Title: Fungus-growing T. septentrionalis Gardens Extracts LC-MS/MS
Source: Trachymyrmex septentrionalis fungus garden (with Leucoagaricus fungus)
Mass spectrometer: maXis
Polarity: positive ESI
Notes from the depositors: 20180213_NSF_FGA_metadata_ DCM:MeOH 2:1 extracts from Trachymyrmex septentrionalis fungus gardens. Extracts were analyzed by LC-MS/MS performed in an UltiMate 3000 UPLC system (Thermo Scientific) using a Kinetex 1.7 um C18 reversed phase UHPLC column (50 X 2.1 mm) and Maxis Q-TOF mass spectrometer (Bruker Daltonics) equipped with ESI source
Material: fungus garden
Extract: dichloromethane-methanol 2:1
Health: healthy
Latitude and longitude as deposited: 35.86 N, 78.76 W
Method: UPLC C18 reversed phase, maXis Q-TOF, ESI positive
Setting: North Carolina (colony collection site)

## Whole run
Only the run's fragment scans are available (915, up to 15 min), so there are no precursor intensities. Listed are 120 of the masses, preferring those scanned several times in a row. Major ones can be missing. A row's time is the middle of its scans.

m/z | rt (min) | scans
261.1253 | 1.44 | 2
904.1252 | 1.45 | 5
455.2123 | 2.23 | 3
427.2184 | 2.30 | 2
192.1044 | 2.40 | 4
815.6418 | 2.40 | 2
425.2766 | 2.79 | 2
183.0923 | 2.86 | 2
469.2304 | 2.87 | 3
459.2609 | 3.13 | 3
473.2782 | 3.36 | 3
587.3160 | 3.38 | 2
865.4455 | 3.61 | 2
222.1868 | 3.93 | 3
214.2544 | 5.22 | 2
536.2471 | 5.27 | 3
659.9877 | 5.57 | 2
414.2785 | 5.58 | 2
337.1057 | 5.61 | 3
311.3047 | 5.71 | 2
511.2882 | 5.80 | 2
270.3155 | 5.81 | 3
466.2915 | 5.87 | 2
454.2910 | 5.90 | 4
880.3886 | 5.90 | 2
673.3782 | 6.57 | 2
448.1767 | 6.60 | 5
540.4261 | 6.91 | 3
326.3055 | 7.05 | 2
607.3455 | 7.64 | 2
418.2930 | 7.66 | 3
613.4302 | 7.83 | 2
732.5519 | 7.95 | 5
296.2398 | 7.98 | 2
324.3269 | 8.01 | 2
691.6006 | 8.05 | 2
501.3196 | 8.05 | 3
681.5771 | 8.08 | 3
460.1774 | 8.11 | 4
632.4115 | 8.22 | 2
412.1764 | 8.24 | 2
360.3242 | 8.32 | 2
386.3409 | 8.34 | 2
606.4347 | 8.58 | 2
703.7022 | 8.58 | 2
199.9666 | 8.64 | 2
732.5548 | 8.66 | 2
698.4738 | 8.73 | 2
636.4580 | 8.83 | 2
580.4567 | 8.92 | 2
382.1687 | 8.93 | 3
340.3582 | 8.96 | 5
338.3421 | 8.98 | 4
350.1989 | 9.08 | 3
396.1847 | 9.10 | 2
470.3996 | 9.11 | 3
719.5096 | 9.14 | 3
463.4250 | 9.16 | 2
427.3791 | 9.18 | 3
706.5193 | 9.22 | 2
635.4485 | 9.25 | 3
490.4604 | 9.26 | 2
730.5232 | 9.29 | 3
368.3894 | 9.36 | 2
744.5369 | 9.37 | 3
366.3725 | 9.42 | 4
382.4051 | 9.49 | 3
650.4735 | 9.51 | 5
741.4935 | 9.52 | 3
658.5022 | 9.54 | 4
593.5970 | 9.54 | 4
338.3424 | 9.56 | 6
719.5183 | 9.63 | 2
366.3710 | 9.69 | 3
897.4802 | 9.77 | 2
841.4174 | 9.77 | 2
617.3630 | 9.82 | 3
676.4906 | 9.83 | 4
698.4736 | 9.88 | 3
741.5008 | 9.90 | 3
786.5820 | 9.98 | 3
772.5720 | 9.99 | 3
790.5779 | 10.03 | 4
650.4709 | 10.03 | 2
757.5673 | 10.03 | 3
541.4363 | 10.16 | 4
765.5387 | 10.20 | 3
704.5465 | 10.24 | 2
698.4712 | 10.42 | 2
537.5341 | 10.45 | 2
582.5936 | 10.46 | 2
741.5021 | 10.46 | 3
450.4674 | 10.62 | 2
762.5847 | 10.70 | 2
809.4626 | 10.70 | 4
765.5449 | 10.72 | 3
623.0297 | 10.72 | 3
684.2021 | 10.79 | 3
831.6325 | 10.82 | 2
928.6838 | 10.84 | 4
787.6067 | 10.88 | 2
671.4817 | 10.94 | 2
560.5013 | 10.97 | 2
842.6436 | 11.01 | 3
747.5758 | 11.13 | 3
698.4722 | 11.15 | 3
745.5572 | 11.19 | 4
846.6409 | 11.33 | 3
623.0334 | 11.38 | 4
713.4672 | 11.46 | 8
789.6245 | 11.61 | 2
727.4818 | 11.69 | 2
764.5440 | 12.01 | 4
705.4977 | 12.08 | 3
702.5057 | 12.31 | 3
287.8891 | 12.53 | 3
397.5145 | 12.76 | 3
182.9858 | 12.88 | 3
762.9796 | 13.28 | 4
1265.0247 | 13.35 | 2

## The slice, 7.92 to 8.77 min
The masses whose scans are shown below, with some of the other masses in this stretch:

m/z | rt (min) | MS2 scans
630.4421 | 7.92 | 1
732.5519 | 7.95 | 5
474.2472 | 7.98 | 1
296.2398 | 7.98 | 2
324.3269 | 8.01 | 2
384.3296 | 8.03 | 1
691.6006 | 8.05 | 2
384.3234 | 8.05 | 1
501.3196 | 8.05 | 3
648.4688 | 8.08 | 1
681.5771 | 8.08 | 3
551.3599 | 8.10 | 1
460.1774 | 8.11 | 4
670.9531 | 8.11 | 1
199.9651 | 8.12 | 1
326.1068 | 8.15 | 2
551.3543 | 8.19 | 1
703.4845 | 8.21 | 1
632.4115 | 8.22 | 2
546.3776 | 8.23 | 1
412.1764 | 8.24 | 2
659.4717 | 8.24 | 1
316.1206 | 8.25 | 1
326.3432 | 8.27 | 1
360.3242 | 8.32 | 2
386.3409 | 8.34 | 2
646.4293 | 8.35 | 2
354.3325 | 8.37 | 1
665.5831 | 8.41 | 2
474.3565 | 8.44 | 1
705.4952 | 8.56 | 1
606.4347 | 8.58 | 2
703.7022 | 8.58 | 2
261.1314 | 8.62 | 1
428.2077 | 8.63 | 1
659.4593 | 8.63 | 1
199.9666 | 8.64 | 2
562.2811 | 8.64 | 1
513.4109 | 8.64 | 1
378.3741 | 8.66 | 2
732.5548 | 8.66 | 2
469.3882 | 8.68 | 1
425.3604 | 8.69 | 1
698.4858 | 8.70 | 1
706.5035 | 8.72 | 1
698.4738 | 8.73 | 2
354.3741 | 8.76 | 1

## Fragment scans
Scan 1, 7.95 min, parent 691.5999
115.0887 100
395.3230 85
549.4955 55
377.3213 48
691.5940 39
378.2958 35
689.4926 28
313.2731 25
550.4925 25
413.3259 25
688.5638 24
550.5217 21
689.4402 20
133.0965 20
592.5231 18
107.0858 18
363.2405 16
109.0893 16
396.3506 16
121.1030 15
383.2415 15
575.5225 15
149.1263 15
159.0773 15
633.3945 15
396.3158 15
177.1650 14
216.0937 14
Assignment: Low-mass fragments fit 133.0965 C5H13N2O2+, 107.0858 C8H11+. Formula: undetermined. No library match.

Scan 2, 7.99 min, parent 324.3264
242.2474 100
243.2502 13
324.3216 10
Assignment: Likely formula C21H41NO ([M+H]+, ion C21H42NO+). This scan alone may not settle the call.
Peak formulas, by exact mass: 242.2474 C15H32NO+

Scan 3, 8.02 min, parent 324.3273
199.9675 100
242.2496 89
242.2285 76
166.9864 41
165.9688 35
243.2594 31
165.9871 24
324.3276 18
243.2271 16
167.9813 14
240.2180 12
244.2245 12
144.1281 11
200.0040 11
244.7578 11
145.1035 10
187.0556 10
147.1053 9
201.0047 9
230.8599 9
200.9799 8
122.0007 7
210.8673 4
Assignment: The ion is C21H42NO+. This scan alone may not settle the call. Some main peaks are unassigned, so the spectrum may be mixed.

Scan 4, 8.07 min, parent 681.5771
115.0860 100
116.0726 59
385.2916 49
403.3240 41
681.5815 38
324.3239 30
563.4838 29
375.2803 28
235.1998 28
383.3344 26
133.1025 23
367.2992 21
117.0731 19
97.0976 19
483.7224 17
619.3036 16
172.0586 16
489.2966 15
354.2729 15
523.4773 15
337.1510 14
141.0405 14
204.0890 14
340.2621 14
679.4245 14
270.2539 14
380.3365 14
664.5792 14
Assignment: Ion formula probably C40H77N2O6+.

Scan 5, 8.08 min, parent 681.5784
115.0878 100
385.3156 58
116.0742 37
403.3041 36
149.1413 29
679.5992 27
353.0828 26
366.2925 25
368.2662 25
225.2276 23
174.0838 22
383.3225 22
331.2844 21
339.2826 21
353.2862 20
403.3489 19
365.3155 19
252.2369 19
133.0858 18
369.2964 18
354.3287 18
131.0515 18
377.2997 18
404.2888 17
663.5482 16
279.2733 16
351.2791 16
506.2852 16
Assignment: Ion formula probably C40H77N2O6+. This scan alone may not settle the call.

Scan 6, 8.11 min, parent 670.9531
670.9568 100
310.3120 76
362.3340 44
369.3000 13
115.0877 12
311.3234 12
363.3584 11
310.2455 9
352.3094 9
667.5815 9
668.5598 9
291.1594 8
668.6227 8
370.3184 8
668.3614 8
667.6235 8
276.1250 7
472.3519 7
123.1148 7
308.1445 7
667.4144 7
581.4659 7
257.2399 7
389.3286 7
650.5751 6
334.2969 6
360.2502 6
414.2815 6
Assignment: Low-mass fragments fit 115.0877 C5H11N2O+. Formula: undetermined. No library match.

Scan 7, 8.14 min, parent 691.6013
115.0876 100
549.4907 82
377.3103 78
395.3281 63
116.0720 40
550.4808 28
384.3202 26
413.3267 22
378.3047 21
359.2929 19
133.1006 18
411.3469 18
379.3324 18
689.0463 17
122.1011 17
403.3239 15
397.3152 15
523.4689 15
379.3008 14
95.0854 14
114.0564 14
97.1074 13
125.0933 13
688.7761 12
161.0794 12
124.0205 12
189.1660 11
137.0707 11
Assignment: Low-mass fragments fit 116.0720 C5H10NO2+, 115.0876 C5H11N2O+, 95.0854 C7H11+. Formula: undetermined. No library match.

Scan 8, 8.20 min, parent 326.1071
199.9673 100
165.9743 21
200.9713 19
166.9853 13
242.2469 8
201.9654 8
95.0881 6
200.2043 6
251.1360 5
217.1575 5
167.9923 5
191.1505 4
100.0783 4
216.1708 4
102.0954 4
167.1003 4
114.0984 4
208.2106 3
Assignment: Ion formula probably C16H24NS3+.
Peak formulas, by exact mass: 166.9853 C7H5NS2+•; 199.9673 C7H6NS3+

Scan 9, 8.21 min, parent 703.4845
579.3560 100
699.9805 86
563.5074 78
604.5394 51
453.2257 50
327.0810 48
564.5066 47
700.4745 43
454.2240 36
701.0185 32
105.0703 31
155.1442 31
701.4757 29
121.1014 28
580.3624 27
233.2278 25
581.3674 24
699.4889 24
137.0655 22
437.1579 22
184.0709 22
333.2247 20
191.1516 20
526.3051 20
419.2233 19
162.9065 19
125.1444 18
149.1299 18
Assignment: Low-mass fragments fit 155.1442 C10H19O+, 121.1014 C9H13+, 105.0703 C8H9+. Formula: undetermined. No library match.

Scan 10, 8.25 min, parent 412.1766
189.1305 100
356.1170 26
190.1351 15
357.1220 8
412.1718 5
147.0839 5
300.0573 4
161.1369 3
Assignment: Precursor loses C4H8 to 356.1170. Tentative formulas, best first: C20H30NO6S+ 0.26. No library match.

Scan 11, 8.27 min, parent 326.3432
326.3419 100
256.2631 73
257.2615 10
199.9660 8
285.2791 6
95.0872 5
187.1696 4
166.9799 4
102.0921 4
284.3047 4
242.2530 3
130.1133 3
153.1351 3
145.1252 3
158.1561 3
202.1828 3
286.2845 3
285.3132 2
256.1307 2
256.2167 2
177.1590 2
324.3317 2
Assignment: Tentatively amylamine-C16:0, CCCCCCCCCCCCCCCC(=O)NCCCCC or a related isomer (C21H43NO, [M+H]+). Likely class: Fatty Acyls.
Peak formulas, by exact mass: 102.0921 C5H12NO+; 256.2631 C16H34NO+; 326.3419 precursor

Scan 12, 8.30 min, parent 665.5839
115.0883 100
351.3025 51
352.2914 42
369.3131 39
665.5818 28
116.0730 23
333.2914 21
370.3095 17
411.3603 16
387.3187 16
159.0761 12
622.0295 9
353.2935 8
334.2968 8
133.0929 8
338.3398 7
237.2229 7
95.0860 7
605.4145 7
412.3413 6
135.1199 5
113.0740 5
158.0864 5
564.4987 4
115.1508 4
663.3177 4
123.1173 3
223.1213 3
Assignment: The ion is C40H77N2O5+.

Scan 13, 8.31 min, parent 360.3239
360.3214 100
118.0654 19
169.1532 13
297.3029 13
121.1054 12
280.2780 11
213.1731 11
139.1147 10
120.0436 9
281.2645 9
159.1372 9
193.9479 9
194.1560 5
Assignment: The ion is C22H43NNaO+. Another ion of the same compound would help confirm this.

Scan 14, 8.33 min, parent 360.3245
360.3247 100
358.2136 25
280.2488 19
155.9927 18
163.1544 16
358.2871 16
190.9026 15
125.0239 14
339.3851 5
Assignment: Ion formula probably C22H43NNaO+. Another ion of the same compound would help confirm this.

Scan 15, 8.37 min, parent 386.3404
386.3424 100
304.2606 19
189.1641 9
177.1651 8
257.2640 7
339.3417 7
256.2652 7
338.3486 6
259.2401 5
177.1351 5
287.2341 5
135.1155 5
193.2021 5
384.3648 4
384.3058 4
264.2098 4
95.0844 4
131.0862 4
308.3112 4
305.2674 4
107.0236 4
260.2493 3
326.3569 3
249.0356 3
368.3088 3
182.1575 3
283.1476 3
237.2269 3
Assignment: Ion formula probably C26H44NO+.

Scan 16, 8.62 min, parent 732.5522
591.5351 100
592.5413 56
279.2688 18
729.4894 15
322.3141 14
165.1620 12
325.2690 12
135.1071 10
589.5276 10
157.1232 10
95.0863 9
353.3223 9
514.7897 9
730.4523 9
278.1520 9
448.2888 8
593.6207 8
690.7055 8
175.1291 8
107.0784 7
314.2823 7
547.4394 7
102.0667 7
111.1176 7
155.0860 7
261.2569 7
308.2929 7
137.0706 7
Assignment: Lipid: PE 35:1 (C40H78NO8P, [M+H]+).
Peak formulas, by exact mass: 95.0863 C7H11+; 111.1176 C8H15+; 155.0860 C12H11+; 157.1232 C9H17O2+; 261.2569 C19H33+; 279.2688 C19H35O+; 308.2929 C20H38NO+; 353.3223 C26H41+; 591.5351 C38H71O4+; 592.5413 C34H75NO4P+

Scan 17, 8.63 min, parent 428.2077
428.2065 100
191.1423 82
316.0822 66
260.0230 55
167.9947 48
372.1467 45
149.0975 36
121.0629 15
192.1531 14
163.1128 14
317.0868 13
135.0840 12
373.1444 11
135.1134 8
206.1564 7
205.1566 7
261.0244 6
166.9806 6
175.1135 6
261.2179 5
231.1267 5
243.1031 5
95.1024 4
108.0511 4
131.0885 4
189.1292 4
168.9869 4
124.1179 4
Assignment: Likely formula C25H33NOS2 ([M+H]+, ion C25H34NOS2+).
Peak formulas, by exact mass: 131.0885 C7H15S+; 135.0840 C6H15OS+; 163.1128 C11H15O+; 167.9947 C7H6NS2+; 191.1423 C13H19O+; 206.1564 C10H24NOS+; 316.0822 C17H18NOS2+; 372.1467 C21H26NOS2+; 428.2065 precursor

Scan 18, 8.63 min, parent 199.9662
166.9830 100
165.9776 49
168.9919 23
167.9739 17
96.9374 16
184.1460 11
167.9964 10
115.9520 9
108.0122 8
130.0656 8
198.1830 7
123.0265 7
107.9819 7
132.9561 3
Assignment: The ion is C7H6NS3+. This scan alone may not settle the call. Some main peaks are unassigned, so the spectrum may be mixed.

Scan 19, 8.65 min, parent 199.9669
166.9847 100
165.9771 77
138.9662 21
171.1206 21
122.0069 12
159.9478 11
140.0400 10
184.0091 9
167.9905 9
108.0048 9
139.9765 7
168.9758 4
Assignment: Likely formula C7H5NS3 ([M+H]+, ion C7H6NS3+).
Chance of each structure for C7H5NS3 [M+H]+: 2-(disulfanyl)-1,3-benzothiazole, SSc1nc2ccccc2s1: 28%; none of these: 72%
Peak formulas, by exact mass: 122.0069 C6H4NS+; 159.9478 C5H4S3+•; 165.9771 C7H4NS2+; 166.9847 C7H5NS2+•

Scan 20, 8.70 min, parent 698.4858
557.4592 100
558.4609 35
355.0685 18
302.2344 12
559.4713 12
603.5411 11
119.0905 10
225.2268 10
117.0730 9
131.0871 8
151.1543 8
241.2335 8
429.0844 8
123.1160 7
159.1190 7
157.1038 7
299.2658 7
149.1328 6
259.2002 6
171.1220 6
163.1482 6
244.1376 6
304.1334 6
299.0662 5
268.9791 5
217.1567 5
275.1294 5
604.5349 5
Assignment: Low-mass fragments fit 163.1482 C12H19+, 149.1328 C11H17+. Formula: undetermined. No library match.

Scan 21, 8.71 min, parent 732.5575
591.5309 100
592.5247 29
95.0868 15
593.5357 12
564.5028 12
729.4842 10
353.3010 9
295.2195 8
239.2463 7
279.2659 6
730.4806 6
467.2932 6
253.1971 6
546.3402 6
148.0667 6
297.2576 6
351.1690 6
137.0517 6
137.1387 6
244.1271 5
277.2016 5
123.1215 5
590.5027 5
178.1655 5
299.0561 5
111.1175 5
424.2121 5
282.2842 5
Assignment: Likely the lipid PE 35:1 (C40H78NO8P, [M+H]+). This scan alone may not settle the call.
Peak formulas, by exact mass: 95.0868 C7H11+; 111.1175 C8H15+; 253.1971 C19H25+; 277.2016 C14H29O5+; 297.2576 C22H33+; 424.2121 C18H35NO8P+

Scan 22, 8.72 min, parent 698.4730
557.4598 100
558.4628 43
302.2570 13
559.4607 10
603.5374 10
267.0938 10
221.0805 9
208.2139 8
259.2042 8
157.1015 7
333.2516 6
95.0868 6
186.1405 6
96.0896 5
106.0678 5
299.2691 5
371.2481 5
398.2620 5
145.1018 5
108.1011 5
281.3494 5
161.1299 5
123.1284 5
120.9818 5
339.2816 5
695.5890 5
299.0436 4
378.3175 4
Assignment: Lipid: PE 33:4 (C38H68NO8P, [M+H]+).
Peak formulas, by exact mass: 95.0868 C7H11+; 145.1018 C11H13+; 157.1015 C12H13+; 221.0805 C12H13O4+; 259.2042 C18H27O+; 378.3175 C27H40N+; 557.4598 C36H61O4+

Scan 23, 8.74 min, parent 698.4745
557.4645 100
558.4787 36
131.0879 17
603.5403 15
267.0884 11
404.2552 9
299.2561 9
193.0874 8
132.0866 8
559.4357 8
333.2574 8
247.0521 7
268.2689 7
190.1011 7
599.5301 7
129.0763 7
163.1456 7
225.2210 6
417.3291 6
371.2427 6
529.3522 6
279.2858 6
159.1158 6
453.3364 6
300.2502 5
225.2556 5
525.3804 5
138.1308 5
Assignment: The ion is C38H69NO8P+.

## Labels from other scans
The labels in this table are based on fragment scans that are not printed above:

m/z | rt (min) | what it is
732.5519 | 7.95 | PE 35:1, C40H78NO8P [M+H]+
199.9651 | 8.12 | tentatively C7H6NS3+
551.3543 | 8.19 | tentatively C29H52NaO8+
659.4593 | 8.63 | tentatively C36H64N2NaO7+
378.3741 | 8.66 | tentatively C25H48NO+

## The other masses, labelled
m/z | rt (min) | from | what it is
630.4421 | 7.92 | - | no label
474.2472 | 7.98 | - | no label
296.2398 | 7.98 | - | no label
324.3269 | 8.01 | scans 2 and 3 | probably C21H41NO [M+H]+
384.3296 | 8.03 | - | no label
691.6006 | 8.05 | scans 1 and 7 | no label
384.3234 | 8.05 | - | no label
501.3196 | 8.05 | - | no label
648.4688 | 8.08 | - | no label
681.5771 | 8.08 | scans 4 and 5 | tentatively C40H77N2O6+
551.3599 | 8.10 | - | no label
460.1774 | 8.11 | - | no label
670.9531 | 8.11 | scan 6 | no label
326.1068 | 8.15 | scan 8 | tentatively C16H24NS3+
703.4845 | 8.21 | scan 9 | no label
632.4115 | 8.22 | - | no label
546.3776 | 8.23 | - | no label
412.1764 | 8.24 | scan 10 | no label
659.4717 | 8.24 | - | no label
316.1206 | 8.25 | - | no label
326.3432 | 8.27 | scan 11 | tentatively amylamine-C16:0 or an isomer, C21H43NO [M+H]+, usually a lab contaminant
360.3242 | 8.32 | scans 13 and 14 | probably C22H43NNaO+
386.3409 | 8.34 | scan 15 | tentatively C26H44NO+
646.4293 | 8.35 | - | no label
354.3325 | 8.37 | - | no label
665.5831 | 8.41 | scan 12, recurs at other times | probably C40H77N2O5+ (perhaps background, or a peak's tail)
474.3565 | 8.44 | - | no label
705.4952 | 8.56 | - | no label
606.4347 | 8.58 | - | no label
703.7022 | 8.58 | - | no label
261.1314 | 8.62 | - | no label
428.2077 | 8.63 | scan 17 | probably C25H33NOS2 [M+H]+
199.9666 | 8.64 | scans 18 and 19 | probably C7H5NS3 [M+H]+
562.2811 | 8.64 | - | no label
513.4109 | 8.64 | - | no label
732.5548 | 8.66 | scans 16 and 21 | PE 35:1, C40H78NO8P [M+H]+
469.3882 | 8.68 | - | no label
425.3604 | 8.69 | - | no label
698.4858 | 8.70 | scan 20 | no label
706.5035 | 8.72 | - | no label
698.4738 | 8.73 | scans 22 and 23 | PE 33:4, C38H68NO8P [M+H]+
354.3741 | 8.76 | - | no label